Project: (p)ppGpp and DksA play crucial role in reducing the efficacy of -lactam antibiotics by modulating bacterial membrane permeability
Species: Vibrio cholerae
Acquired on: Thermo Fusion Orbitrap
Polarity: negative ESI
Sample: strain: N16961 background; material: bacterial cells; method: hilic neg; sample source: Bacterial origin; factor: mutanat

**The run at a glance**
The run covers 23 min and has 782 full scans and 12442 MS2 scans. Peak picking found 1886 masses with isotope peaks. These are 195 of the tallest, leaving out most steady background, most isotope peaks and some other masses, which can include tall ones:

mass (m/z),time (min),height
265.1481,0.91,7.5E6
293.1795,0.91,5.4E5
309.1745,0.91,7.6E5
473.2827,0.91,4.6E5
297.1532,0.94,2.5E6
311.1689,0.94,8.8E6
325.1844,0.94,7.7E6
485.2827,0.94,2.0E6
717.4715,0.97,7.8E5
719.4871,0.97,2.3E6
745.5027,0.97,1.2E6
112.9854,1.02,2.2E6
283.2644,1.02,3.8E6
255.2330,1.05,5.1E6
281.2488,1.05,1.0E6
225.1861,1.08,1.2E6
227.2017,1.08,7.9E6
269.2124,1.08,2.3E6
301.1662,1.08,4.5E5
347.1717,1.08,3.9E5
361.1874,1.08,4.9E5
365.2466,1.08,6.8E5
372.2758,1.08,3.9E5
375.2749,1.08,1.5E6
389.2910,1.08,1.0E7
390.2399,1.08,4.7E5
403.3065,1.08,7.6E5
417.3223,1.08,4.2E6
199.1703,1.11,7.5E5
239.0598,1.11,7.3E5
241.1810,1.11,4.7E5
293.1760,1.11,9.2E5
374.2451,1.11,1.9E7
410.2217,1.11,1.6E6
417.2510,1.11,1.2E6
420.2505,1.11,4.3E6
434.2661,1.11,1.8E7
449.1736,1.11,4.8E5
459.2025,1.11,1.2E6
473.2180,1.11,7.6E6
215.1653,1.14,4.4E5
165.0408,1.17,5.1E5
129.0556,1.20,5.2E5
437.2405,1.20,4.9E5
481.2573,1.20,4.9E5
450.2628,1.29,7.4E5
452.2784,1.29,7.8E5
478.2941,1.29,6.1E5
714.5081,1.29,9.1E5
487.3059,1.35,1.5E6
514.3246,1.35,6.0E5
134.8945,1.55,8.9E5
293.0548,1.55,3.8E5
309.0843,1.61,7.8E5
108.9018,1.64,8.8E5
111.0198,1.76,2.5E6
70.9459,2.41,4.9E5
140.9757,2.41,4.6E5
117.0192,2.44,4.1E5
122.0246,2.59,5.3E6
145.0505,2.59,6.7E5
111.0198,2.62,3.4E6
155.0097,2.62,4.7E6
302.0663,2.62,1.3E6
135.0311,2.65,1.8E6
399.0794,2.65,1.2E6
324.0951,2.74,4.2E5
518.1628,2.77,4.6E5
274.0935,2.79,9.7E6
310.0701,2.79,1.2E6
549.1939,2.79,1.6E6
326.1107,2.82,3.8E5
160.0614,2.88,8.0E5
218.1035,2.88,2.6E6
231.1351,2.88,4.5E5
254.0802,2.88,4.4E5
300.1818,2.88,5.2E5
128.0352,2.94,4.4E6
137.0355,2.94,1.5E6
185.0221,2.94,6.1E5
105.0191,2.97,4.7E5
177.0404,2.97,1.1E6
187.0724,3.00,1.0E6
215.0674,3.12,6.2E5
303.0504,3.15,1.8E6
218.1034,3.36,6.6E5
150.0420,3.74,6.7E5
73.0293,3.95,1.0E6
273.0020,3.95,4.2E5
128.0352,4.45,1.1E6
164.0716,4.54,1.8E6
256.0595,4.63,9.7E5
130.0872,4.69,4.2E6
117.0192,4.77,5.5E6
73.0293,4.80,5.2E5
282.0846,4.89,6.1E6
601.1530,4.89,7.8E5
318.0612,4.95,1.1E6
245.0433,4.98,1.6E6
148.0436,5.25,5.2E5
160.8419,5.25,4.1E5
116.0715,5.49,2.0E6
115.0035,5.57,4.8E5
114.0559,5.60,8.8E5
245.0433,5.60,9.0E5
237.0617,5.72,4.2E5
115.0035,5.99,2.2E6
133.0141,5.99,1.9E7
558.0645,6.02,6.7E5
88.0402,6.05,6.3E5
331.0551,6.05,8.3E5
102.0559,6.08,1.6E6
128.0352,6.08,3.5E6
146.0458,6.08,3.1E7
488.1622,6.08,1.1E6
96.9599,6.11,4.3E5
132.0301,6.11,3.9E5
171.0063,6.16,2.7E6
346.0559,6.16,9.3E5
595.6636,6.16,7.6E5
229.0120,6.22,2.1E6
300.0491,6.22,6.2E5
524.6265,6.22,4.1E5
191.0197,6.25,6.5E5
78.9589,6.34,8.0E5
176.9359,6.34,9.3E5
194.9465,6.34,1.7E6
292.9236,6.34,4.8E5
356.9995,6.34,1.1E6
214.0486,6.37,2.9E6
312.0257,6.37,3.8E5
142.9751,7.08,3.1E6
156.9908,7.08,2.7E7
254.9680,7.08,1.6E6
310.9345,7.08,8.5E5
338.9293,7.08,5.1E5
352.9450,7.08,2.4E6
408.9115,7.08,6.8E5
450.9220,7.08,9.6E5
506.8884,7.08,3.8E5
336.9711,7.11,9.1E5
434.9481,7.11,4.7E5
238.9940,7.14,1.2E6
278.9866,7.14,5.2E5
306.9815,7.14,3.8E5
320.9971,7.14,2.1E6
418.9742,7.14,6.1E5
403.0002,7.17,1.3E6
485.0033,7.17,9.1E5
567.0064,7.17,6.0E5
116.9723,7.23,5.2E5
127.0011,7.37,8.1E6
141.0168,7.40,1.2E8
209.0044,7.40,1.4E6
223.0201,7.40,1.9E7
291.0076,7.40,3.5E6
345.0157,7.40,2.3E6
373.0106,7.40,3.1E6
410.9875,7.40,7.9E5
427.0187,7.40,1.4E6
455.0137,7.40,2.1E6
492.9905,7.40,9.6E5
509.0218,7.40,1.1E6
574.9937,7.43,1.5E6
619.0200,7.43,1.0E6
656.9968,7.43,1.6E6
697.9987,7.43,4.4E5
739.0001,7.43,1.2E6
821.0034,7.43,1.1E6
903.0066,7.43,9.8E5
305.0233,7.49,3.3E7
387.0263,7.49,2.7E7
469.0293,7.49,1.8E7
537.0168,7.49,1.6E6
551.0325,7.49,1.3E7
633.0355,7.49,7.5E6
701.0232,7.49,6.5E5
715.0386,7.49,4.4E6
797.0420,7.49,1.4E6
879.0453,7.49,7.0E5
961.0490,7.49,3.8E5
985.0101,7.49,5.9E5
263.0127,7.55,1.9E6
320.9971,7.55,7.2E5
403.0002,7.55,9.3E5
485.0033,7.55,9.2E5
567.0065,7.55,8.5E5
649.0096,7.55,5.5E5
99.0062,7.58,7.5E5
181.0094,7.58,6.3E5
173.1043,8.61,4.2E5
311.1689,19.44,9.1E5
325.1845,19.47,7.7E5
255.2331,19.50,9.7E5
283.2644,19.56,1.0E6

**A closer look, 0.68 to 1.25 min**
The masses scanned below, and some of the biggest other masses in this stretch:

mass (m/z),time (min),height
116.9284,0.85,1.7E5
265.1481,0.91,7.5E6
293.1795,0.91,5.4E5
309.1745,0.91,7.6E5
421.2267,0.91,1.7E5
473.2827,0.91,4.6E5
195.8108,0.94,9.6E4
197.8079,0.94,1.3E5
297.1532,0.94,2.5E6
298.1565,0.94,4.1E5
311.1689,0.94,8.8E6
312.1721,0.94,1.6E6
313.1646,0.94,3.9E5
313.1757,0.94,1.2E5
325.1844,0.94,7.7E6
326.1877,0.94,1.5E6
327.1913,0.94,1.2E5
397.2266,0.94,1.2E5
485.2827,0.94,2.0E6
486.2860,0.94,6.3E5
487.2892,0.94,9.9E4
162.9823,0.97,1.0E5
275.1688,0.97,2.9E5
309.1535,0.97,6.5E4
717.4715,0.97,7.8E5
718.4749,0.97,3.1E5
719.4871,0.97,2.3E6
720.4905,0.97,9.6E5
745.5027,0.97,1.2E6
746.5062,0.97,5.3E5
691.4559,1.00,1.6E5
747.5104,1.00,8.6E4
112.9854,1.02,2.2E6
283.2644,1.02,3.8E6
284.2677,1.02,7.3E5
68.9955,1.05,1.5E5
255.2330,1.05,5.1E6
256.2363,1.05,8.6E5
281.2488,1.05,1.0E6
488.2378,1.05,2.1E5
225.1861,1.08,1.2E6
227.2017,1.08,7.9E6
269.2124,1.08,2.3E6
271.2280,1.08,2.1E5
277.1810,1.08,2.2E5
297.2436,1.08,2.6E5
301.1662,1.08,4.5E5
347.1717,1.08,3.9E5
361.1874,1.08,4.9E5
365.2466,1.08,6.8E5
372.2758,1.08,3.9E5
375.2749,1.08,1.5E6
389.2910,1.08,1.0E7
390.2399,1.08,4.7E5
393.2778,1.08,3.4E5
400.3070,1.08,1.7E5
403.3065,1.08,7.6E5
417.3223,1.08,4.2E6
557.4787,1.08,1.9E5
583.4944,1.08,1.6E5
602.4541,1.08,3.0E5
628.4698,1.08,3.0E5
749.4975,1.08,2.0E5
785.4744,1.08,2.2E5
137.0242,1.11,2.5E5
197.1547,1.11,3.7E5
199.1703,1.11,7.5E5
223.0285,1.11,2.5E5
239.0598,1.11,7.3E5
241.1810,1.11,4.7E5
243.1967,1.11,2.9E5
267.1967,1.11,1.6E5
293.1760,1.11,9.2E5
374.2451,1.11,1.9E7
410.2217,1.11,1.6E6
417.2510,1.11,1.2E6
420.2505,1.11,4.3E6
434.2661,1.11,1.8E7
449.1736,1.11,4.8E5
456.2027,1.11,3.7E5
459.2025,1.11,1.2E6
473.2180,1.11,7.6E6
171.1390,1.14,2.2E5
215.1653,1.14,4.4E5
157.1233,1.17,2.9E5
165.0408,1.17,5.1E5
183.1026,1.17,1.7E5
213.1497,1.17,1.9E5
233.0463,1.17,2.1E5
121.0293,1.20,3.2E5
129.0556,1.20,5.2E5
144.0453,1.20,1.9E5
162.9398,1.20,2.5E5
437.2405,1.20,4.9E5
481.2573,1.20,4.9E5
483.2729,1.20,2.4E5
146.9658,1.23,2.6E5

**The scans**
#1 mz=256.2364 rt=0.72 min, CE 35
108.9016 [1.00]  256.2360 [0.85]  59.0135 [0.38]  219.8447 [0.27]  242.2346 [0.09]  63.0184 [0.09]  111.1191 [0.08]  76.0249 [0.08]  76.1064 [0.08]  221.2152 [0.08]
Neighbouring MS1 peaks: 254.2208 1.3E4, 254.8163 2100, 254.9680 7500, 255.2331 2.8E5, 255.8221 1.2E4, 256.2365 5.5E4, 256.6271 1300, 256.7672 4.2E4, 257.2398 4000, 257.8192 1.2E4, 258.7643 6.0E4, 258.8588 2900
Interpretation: Composition C16H31O2-; not identified further. The selected precursor is its M+1 isotope peak. The spectrum may be mixed.

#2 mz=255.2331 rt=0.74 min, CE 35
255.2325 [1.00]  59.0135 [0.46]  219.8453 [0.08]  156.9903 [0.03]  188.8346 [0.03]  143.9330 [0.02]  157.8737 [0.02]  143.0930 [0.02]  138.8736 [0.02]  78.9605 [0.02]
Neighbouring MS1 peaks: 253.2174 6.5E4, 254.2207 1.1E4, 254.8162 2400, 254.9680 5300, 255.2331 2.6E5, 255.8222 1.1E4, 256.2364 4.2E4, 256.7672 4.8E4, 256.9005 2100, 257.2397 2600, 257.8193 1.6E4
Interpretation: Composition C16H31O2-; not identified further. This scan alone may not settle the call.
Possible structures for C16H32O2 [M-H]- (probability): Tetradecyl acetate, CCCCCCCCCCCCCCOC(C)=O: 0.11; tetradecan-2-yl acetate, CCCCCCCCCCCCC(C)OC(C)=O: 0.04; other: 0.85
Annotated peaks: m/z 59.0135 C2H3O2-; m/z 255.2325 precursor

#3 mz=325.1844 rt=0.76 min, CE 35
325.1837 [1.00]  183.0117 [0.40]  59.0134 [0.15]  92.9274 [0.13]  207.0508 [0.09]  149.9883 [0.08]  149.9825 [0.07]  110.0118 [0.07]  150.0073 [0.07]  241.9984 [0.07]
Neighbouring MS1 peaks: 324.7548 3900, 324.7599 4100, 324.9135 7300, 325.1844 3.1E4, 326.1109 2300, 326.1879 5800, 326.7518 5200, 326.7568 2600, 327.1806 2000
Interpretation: Ion formula probably C18H29O3S-.

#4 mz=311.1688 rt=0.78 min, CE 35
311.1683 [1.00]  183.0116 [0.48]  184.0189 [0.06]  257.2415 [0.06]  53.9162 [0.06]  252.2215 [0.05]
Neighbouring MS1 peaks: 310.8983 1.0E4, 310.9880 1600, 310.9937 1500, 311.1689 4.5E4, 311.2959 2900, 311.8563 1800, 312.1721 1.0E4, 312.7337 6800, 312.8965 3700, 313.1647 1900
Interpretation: Likely formula C17H28O3S ([M-H]-, ion C17H27O3S-). Likely class: Benzene and substituted derivatives.
Possible structures for C17H28O3S [M-H]- (probability): C11-LAS, CCCCCCC(CCCC)c1ccc(S(=O)(=O)O)cc1: 0.28; 4-undecan-3-ylbenzenesulfonic acid, CCCCCCCCC(CC)c1ccc(S(=O)(=O)O)cc1: 0.22; 4-undecylbenzenesulfonic acid, CCCCCCCCCCCc1ccc(S(=O)(=O)O)cc1: 0.15; 4-undecan-2-ylbenzenesulfonic acid, CCCCCCCCCC(C)c1ccc(S(=O)(=O)O)cc1: 0.06; other: 0.29
Annotated peaks: m/z 183.0116 C8H7O3S-; m/z 184.0189 C8H8O3S-•; m/z 311.1683 precursor

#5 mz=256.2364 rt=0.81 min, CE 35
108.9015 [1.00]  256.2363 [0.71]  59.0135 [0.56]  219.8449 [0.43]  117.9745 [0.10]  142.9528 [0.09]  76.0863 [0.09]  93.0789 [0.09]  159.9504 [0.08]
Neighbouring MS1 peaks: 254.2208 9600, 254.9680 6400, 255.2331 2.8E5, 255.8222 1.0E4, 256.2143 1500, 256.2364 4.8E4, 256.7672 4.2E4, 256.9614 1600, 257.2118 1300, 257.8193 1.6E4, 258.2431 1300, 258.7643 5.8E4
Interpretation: Composition C16H31O2-; not identified further. The selected precursor is its M+1 isotope peak. The spectrum may be mixed.

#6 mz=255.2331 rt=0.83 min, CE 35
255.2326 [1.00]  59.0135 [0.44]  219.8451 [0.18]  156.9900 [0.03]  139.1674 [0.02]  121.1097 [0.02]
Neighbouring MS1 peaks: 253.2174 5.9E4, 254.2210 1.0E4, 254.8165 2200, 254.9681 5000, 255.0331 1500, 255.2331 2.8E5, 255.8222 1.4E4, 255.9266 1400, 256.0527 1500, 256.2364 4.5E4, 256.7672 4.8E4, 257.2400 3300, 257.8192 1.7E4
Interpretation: Tentatively Palmitic acid, CCCCCCCCCCCCCCCC(=O)O or a related isomer (C16H32O2, [M-H]-).
Possible structures for C16H32O2 [M-H]- (probability): Palmitic acid, CCCCCCCCCCCCCCCC(=O)O: 0.27; other: 0.73
Annotated peaks: m/z 59.0135 C2H3O2-; m/z 255.2326 precursor

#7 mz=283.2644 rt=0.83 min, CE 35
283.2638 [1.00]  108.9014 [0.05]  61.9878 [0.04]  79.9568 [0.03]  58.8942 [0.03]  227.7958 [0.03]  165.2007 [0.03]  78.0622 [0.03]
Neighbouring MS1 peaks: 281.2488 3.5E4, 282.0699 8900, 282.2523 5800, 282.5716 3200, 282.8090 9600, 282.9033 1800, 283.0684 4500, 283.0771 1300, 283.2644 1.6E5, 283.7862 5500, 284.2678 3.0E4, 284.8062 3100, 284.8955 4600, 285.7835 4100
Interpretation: Ion formula probably C18H35O2-.

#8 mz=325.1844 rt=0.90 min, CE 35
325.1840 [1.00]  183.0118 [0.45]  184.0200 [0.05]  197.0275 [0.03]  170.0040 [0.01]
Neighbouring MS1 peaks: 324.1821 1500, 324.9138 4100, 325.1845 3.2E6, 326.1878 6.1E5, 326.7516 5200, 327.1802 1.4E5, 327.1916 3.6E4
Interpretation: Tentatively 4-dodecan-6-ylbenzenesulfonic acid, CCCCCCC(CCCCC)c1ccc(S(=O)(=O)O)cc1 or a related isomer (C18H30O3S, [M-H]-). Likely class: Benzene and substituted derivatives.
Annotated peaks: m/z 183.0118 C8H7O3S-; m/z 184.0200 C8H8O3S-•; m/z 197.0275 C9H9O3S-; m/z 325.1840 precursor

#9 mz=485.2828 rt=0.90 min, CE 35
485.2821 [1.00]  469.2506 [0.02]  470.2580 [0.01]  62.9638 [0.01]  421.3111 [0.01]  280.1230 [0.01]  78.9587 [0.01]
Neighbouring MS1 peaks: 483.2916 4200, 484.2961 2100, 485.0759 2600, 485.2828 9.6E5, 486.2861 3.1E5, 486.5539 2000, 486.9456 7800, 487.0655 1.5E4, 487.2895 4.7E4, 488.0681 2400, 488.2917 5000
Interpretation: Ion formula probably C29H42O4P-. This scan alone may not settle the call.
Possible structures for C29H43O4P [M-H]- (probability): CC(C)(C)c1cc2c(c(C(C)(C)C)c1)OP(=O)(O)Oc1c(cc(C(C)(C)C)cc1C(C)(C)C)C2: 0.33; other: 0.67
Annotated peaks: m/z 78.9587 O3P-; m/z 280.1230 C15H21O3P-•; m/z 469.2506 C28H38O4P- (CH4 lost); m/z 470.2580 C28H39O4P-•; m/z 485.2821 precursor

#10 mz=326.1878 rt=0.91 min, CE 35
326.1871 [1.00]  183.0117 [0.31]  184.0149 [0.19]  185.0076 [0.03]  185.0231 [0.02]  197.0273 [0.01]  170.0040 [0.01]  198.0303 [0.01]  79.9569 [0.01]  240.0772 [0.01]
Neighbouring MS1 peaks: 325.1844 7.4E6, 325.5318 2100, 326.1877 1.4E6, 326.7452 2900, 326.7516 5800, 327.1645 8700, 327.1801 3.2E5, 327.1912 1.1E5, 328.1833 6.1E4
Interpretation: Tentatively 4-dodecan-6-ylbenzenesulfonic acid, CCCCCCC(CCCCC)c1ccc(S(=O)(=O)O)cc1 or a related isomer (C18H30O3S, [M-H]-). The selected precursor is its M+1 isotope peak.

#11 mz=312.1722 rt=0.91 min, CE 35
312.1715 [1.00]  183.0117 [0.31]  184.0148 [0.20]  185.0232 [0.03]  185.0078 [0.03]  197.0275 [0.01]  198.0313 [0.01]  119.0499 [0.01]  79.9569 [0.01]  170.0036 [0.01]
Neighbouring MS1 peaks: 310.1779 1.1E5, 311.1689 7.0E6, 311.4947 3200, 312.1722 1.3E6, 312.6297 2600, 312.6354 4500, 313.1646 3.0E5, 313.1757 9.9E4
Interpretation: Likely formula C17H28O3S ([M-H]-, ion C17H27O3S-). Likely class: Benzene and substituted derivatives. The selected precursor is its M+1 isotope peak.

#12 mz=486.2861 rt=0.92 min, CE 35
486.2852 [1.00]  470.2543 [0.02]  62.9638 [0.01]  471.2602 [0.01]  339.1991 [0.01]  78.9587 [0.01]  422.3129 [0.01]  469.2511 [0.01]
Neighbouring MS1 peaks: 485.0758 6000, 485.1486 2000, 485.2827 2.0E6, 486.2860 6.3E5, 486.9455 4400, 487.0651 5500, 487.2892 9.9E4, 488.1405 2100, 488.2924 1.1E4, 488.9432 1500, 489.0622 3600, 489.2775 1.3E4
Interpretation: Ion formula probably C29H42O4P-. The selected precursor is its M+1 isotope peak.

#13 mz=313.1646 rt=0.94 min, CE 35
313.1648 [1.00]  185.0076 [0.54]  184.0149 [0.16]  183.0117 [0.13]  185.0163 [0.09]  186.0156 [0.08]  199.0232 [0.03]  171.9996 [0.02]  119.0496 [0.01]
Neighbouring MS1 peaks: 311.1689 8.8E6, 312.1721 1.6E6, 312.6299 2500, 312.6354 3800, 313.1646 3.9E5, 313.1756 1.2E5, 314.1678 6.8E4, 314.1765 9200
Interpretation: Ion formula probably C17H27O3S-. The selected precursor is its M+2 isotope peak.

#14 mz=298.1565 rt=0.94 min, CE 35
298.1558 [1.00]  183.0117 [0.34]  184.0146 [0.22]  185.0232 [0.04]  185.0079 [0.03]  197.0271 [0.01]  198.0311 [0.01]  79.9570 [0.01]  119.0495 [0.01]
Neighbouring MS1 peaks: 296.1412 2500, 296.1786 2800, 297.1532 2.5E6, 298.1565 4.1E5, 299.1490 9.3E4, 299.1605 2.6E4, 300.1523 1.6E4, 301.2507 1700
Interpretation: Likely formula C16H26O3S ([M-H]-, ion C16H25O3S-). Likely class: Benzene and substituted derivatives. The selected precursor is its M+1 isotope peak.

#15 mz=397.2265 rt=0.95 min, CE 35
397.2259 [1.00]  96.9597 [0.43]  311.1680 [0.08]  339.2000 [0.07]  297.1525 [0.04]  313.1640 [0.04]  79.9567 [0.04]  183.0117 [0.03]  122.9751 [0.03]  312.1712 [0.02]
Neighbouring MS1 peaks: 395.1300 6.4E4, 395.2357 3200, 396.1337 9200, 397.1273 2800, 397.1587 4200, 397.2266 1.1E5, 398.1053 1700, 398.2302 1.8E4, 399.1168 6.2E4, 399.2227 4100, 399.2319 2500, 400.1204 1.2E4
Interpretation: Tentatively 2-[2-(2-dodecoxyethoxy)ethoxy]ethyl hydrogen sulfate, CCCCCCCCCCCCOCCOCCOCCOS(=O)(=O)O or a related isomer (C18H38O7S, [M-H]-).
Annotated peaks: m/z 96.9597 HO4S-; m/z 122.9751 C2H3O4S-; m/z 183.0117 C8H7O3S-; m/z 297.1525 C16H25O3S-; m/z 311.1680 C17H27O3S-; m/z 397.2259 precursor

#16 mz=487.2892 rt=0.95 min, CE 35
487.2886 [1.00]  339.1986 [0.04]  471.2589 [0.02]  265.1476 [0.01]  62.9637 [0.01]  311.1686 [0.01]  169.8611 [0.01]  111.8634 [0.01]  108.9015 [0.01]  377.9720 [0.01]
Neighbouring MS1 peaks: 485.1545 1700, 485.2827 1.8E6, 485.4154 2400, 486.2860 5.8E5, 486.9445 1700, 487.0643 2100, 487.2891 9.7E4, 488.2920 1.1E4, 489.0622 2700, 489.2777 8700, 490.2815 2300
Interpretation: Ion formula probably C29H42O4P-. The selected precursor is its M+2 isotope peak.

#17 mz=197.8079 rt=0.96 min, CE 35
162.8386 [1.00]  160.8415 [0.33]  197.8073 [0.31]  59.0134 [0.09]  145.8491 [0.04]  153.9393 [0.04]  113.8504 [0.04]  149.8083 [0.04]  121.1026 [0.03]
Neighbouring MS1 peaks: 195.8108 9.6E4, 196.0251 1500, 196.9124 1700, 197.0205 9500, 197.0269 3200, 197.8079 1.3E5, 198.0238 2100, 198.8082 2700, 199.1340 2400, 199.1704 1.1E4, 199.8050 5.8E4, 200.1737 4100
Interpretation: Reads as inorganic or metal-containing ion.

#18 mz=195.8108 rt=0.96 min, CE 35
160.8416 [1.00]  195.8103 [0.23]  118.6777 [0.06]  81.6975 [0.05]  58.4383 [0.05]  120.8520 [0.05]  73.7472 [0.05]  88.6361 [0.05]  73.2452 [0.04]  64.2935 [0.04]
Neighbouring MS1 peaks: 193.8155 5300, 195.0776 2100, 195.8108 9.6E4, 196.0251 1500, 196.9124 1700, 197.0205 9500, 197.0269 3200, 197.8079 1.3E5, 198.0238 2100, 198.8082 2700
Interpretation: Reads as inorganic or metal-containing ion. This scan alone may not settle the call.

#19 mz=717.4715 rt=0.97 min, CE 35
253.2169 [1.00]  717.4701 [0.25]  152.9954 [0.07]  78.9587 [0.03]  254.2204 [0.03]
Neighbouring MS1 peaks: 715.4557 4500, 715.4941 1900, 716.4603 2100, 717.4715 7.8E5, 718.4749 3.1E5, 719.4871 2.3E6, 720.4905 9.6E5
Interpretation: Fragments are those of a phosphatidylglycerol (or its isomer BMP). Mass fits PG 16:1_16:1, C38H71O10P, as [M-H]-. Double-bond positions are not determined.
Annotated peaks: m/z 152.9954 C3H6O5P-; m/z 253.2169 C16H29O2-; m/z 717.4701 precursor

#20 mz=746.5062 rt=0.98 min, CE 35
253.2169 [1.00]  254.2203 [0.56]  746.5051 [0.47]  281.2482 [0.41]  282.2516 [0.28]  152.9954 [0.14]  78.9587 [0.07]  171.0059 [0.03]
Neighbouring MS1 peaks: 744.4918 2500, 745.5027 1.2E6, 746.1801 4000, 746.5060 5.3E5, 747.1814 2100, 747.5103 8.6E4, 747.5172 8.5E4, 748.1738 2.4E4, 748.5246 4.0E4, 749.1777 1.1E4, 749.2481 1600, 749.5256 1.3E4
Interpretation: Ion formula probably C40H74O10P-.

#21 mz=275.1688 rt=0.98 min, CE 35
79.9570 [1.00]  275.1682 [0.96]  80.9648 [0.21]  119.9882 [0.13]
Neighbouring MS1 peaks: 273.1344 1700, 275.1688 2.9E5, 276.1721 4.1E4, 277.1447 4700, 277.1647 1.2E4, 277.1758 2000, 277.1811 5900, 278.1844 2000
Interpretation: Likely formula C14H28O3S ([M-H]-, ion C14H27O3S-). Likely class: Organic sulfonic acids and derivatives.
Possible structures for C14H28O3S [M-H]- (probability): tetradec-1-ene-1-sulfonic acid, CCCCCCCCCCCCC=CS(=O)(=O)O: 0.44; other: 0.56
Annotated peaks: m/z 80.9648 HO3S-; m/z 275.1682 precursor

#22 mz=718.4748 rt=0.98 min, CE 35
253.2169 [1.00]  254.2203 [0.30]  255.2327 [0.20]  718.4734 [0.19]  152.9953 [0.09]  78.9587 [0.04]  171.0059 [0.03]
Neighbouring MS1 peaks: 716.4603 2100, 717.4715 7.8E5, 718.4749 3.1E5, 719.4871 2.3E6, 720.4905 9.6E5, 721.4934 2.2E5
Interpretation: Ion formula probably C38H70O10P-.

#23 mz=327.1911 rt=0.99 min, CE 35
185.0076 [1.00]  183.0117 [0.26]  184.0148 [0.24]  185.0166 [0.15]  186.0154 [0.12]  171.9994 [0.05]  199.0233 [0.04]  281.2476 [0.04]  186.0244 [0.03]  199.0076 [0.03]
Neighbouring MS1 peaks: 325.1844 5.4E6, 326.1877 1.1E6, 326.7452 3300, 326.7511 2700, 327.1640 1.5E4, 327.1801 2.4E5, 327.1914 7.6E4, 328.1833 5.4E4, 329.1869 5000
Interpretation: Composition C18H29O3S-; not identified further. The selected precursor is its M+2 isotope peak. The spectrum may be mixed.

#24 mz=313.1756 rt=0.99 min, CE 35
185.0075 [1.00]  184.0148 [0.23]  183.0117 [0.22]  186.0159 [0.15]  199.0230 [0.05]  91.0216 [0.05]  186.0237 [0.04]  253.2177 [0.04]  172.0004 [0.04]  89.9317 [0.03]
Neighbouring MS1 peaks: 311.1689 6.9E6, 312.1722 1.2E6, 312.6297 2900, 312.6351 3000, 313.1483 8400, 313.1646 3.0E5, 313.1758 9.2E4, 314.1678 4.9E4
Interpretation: Ion formula probably C17H27O3S-. The selected precursor is its M+2 isotope peak. The spectrum may be mixed.

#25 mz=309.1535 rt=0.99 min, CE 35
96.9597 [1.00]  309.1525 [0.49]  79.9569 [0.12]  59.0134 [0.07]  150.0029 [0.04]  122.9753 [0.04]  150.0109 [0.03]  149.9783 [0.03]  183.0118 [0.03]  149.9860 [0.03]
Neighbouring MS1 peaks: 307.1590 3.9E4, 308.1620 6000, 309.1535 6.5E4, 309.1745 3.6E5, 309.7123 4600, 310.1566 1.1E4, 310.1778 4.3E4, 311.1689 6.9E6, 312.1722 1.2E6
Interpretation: Likely copper adduct ion: CuC17H28N-. The spectrum may be mixed.

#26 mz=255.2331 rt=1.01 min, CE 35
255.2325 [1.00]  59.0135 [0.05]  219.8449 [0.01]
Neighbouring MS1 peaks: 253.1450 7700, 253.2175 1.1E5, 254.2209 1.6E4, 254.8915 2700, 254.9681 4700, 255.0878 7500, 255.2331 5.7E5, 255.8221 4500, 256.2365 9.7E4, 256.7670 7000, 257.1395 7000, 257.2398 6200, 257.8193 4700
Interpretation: Composition C16H31O2-; not identified further. Possibly formed in the source.
Annotated peaks: m/z 59.0135 C2H3O2-; m/z 255.2325 precursor

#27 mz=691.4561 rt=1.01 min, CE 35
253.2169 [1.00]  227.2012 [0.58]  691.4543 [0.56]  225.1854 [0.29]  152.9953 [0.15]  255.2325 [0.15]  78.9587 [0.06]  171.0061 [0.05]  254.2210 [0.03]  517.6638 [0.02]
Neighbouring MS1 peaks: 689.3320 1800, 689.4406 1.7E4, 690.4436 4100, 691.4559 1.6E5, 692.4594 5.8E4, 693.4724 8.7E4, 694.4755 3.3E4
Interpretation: Lipid: PG 14:0_16:1 (C36H69O10P, [M-H]-).
Annotated peaks: m/z 78.9587 O3P-; m/z 152.9953 C3H6O5P-; m/z 171.0061 C3H8O6P-; m/z 225.1854 C14H25O2-; m/z 227.2012 C14H27O2-; m/z 253.2169 C16H29O2-; m/z 255.2325 C16H31O2-; m/z 691.4543 precursor

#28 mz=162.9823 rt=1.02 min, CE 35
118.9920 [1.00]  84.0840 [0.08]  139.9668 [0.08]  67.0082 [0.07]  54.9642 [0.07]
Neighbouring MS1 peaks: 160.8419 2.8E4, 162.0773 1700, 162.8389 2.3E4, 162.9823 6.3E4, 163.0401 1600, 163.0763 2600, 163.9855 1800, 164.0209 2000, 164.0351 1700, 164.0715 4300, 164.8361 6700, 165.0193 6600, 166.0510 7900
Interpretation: [M-H]- of C3HF5O2; best candidate, uncertain: PFPrA, O=C(O)C(F)(F)C(F)(F)F. Likely class: Alkyl halides.
Possible structures for C3HF5O2 [M-H]- (probability): PFPrA, O=C(O)C(F)(F)C(F)(F)F: 0.63; other: 0.37
Annotated peaks: m/z 118.9920 C2F5- (CO2 lost)

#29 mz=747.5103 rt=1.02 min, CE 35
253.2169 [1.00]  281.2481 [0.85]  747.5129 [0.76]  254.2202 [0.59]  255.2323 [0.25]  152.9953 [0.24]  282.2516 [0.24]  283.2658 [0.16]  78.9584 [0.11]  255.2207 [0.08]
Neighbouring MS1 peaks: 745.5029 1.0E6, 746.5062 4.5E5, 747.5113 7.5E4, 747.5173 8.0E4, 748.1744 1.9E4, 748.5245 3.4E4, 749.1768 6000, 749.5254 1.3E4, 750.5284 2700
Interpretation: Ion formula probably C40H74O10P-. The spectrum may be mixed.

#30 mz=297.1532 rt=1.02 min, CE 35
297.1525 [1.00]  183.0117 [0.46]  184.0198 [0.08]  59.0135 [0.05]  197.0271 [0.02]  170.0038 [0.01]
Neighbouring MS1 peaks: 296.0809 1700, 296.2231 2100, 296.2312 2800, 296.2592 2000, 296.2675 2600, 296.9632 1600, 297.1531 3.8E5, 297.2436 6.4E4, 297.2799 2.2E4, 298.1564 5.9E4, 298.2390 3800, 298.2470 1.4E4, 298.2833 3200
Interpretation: Composition C16H25O3S-; not identified further. Likely class: Benzene and substituted derivatives.
Annotated peaks: m/z 59.0135 C2H3O2-; m/z 183.0117 C8H7O3S-; m/z 184.0198 C8H8O3S-•; m/z 197.0271 C9H9O3S-; m/z 297.1525 precursor

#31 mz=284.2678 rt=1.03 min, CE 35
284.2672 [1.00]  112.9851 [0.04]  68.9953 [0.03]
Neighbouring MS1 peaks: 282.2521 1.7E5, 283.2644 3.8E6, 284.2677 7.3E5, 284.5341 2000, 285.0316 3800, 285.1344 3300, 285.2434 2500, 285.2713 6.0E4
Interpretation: Composition C18H35O2-; not identified further. The selected precursor is its M+1 isotope peak.

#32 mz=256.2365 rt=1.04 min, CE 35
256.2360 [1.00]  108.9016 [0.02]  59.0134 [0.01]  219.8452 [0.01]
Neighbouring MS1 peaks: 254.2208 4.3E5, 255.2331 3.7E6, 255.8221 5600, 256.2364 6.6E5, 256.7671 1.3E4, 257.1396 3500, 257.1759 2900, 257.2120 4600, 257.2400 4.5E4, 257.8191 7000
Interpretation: Composition C16H31O2-; not identified further. The selected precursor is its M+1 isotope peak.

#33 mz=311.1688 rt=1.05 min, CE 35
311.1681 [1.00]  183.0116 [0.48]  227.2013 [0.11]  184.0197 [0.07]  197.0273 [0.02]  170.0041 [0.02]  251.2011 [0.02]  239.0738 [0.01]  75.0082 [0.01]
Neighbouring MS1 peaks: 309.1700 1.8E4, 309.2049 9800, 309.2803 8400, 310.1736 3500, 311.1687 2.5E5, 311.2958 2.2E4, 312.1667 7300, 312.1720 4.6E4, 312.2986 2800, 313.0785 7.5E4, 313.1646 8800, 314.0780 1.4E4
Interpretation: Composition C17H27O3S-; not identified further. Likely class: Benzene and substituted derivatives.
Annotated peaks: m/z 183.0116 C8H7O3S-; m/z 184.0197 C8H8O3S-•; m/z 197.0273 C9H9O3S-; m/z 311.1681 precursor

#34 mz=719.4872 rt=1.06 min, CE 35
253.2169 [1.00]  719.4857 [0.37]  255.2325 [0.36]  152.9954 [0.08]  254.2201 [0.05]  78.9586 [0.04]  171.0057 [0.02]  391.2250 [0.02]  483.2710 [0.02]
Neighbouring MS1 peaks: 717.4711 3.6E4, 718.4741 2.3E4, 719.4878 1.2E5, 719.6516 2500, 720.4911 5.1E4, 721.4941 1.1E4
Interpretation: Lipid: PG 16:0_16:1 (C38H73O10P, [M-H]-).
Annotated peaks: m/z 78.9586 O3P-; m/z 152.9954 C3H6O5P-; m/z 253.2169 C16H29O2-; m/z 255.2325 C16H31O2-; m/z 719.4857 precursor

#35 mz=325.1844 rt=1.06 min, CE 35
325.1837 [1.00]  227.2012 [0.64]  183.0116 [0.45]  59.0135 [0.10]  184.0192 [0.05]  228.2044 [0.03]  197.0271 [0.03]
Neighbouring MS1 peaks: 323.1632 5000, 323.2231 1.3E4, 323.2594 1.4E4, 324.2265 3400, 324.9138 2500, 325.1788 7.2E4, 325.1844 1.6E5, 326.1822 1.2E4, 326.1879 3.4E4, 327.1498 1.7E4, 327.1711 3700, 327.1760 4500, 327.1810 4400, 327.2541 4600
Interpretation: Composition C18H29O3S-; not identified further. Likely class: Benzene and substituted derivatives.
Annotated peaks: m/z 59.0135 C2H3O2-; m/z 183.0116 C8H7O3S-; m/z 197.0271 C9H9O3S-; m/z 227.2012 C14H27O2- (C4H2OS lost); m/z 325.1837 precursor

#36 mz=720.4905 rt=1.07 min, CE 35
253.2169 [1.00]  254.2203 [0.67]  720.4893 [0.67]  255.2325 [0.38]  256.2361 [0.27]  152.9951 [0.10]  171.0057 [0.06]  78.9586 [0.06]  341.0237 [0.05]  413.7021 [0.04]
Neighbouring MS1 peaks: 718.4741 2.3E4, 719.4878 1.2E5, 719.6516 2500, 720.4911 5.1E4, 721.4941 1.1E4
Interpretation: Ion formula probably C38H72O10P-.

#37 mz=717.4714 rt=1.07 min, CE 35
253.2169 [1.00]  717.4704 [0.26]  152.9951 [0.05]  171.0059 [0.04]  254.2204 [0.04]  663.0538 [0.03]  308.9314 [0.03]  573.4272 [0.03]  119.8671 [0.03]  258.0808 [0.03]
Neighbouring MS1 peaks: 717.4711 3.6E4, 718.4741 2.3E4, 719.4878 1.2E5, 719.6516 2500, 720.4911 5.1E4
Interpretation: The fragments point to phosphatidylglycerol (or its isomer BMP): PG 16:1_16:1, C38H71O10P, [M-H]-. Chain lengths come from the fragments; sn-positions and double-bond positions are open.
Annotated peaks: m/z 152.9951 C3H6O5P-; m/z 171.0059 C3H8O6P-; m/z 253.2169 C16H29O2-; m/z 717.4704 precursor

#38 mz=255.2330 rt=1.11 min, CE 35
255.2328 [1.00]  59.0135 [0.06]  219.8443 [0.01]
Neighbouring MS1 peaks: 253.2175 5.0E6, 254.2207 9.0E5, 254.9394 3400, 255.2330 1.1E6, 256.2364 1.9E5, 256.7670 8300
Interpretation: Composition C16H31O2-; not identified further. Possibly formed in the source.
Annotated peaks: m/z 59.0135 C2H3O2-; m/z 255.2328 precursor

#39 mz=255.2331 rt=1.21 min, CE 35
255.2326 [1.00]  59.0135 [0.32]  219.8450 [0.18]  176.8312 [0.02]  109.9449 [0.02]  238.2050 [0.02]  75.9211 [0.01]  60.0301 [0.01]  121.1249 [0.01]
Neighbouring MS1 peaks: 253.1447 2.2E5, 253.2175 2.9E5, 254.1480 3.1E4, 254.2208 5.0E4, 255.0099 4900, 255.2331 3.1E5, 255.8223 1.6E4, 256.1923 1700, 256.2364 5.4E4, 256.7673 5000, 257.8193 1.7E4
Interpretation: Composition C16H31O2-; not identified further. Possibly formed in the source.
Annotated peaks: m/z 59.0135 C2H3O2-; m/z 255.2326 precursor

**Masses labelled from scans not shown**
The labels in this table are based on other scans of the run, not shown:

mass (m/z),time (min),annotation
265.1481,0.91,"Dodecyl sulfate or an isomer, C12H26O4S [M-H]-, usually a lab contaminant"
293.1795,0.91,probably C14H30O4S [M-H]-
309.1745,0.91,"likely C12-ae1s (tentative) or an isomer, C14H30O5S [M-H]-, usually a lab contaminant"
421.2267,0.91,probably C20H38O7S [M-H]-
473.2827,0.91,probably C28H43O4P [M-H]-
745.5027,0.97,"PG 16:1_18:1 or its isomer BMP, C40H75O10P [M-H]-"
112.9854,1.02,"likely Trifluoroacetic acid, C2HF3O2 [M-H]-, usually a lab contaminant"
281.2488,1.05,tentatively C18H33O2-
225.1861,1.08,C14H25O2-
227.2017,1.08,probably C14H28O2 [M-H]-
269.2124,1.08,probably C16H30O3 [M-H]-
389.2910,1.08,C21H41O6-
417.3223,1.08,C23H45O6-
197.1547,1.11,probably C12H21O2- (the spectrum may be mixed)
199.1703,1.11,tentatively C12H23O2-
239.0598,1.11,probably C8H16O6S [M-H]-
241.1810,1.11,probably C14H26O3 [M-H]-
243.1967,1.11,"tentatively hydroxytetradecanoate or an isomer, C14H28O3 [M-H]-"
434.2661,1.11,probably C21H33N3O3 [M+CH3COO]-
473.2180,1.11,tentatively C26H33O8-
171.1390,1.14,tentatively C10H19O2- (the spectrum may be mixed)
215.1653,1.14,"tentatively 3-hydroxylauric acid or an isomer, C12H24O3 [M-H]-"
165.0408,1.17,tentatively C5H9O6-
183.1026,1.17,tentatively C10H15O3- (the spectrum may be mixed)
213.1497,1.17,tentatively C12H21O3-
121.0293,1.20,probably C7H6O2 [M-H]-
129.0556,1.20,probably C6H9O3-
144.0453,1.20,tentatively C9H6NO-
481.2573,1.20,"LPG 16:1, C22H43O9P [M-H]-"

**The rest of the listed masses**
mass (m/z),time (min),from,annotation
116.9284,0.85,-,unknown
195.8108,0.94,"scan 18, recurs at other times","probably an inorganic or metal-containing ion (perhaps background, or a peak's tail)"
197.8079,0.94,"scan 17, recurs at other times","probably an inorganic or metal-containing ion (perhaps background, or a peak's tail)"
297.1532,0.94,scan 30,C16H25O3S-
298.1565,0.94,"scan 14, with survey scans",probably an isotope peak of 297.1532
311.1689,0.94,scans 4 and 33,probably C17H28O3S [M-H]-
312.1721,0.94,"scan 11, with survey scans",probably an isotope peak of 311.1689
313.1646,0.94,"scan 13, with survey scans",probably an isotope peak of 311.1689
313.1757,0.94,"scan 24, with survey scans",probably an isotope peak of 311.1689
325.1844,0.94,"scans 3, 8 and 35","tentatively 4-dodecan-6-ylbenzenesulfonic acid or an isomer, C18H30O3S [M-H]-, usually a lab contaminant"
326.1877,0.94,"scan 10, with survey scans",probably an isotope peak of 325.1844
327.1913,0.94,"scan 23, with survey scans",probably an isotope peak of 325.1844
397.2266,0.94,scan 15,"tentatively 2-[2-(2-dodecoxyethoxy)ethoxy]ethyl hydrogen sulfate or an isomer, C18H38O7S [M-H]-, usually a lab contaminant"
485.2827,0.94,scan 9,tentatively C29H42O4P-
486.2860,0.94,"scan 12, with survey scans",probably an isotope peak of 485.2827
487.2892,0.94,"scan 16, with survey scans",probably an isotope peak of 485.2827
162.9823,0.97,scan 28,"tentatively PFPrA, C3HF5O2 [M-H]-"
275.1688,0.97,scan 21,probably C14H28O3S [M-H]-
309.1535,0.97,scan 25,probably a copper adduct ion
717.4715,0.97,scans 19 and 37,"PG 16:1_16:1 or its isomer BMP, C38H71O10P [M-H]-"
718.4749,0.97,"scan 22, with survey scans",probably an isotope peak of 717.4715
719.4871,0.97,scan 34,"PG 16:0_16:1 or its isomer BMP, C38H73O10P [M-H]-"
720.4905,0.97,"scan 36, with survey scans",probably an isotope peak of 719.4871
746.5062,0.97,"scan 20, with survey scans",probably an isotope peak of 745.5027
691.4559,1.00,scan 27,"PG 14:0_16:1 or its isomer BMP, C36H69O10P [M-H]-"
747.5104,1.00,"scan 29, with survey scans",probably an isotope peak of 745.5027
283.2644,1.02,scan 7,tentatively C18H35O2-
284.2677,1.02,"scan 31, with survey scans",probably an isotope peak of 283.2644
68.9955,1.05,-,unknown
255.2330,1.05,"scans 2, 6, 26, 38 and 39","tentatively Palmitic acid or an isomer, C16H32O2 [M-H]-"
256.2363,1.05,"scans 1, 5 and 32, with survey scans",probably an isotope peak of 255.2330
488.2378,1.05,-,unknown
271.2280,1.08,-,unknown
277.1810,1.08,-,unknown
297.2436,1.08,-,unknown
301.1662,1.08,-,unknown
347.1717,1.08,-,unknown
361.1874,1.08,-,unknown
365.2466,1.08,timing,probably [M+Cl]- of the molecule that gives 389.2910 (C19H38O4)
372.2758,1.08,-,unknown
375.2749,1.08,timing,probably [M+HCOO]- of the molecule that gives 389.2910 (C19H38O4)
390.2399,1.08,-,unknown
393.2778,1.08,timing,probably [M+Cl]- of the molecule that gives 417.3223 (C21H42O4)
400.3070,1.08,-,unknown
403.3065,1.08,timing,probably [M+HCOO]- of the molecule that gives 417.3223 (C21H42O4)
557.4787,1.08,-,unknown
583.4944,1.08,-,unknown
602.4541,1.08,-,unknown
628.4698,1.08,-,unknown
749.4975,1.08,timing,probably [2M-H]- of the molecule that gives 434.2661 (C21H33N3O3)
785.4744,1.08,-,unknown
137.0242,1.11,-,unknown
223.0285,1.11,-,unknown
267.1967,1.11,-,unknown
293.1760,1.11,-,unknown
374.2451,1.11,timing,probably [M-H]- of the molecule that gives 434.2661 (C21H33N3O3)
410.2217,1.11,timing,probably [M+Cl]- of the molecule that gives 434.2661 (C21H33N3O3)
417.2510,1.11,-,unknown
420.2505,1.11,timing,probably [M+HCOO]- of the molecule that gives 434.2661 (C21H33N3O3)
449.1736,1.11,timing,probably [M+Cl]- of the molecule that gives 473.2180 (tentatively C24H30O6)
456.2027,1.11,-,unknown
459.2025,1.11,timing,probably [M+HCOO]- of the molecule that gives 473.2180 (tentatively C24H30O6)
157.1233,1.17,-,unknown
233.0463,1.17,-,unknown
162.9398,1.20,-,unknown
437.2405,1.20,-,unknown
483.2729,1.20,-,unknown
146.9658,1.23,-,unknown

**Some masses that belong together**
- At 1.08 min, 3 masses probably come from one molecule, C19H38O4: 389.2910 [M+CH3COO]-, 375.2749 [M+HCOO]- and 365.2466 [M+Cl]-.
- At 1.08 min, 3 masses probably come from one molecule, C21H42O4: 417.3223 [M+CH3COO]-, 403.3065 [M+HCOO]- and 393.2778 [M+Cl]-.
- At 1.11 min, 5 masses probably come from one molecule, C21H33N3O3: 434.2661 [M+CH3COO]-, 374.2451 [M-H]-, 420.2505 [M+HCOO]-, 410.2217 [M+Cl]- and 749.4975 [2M-H]-.
- At 1.11 min, 3 masses probably come from one molecule, C24H30O6: 473.2180 [M+CH3COO]-, 459.2025 [M+HCOO]- and 449.1736 [M+Cl]-.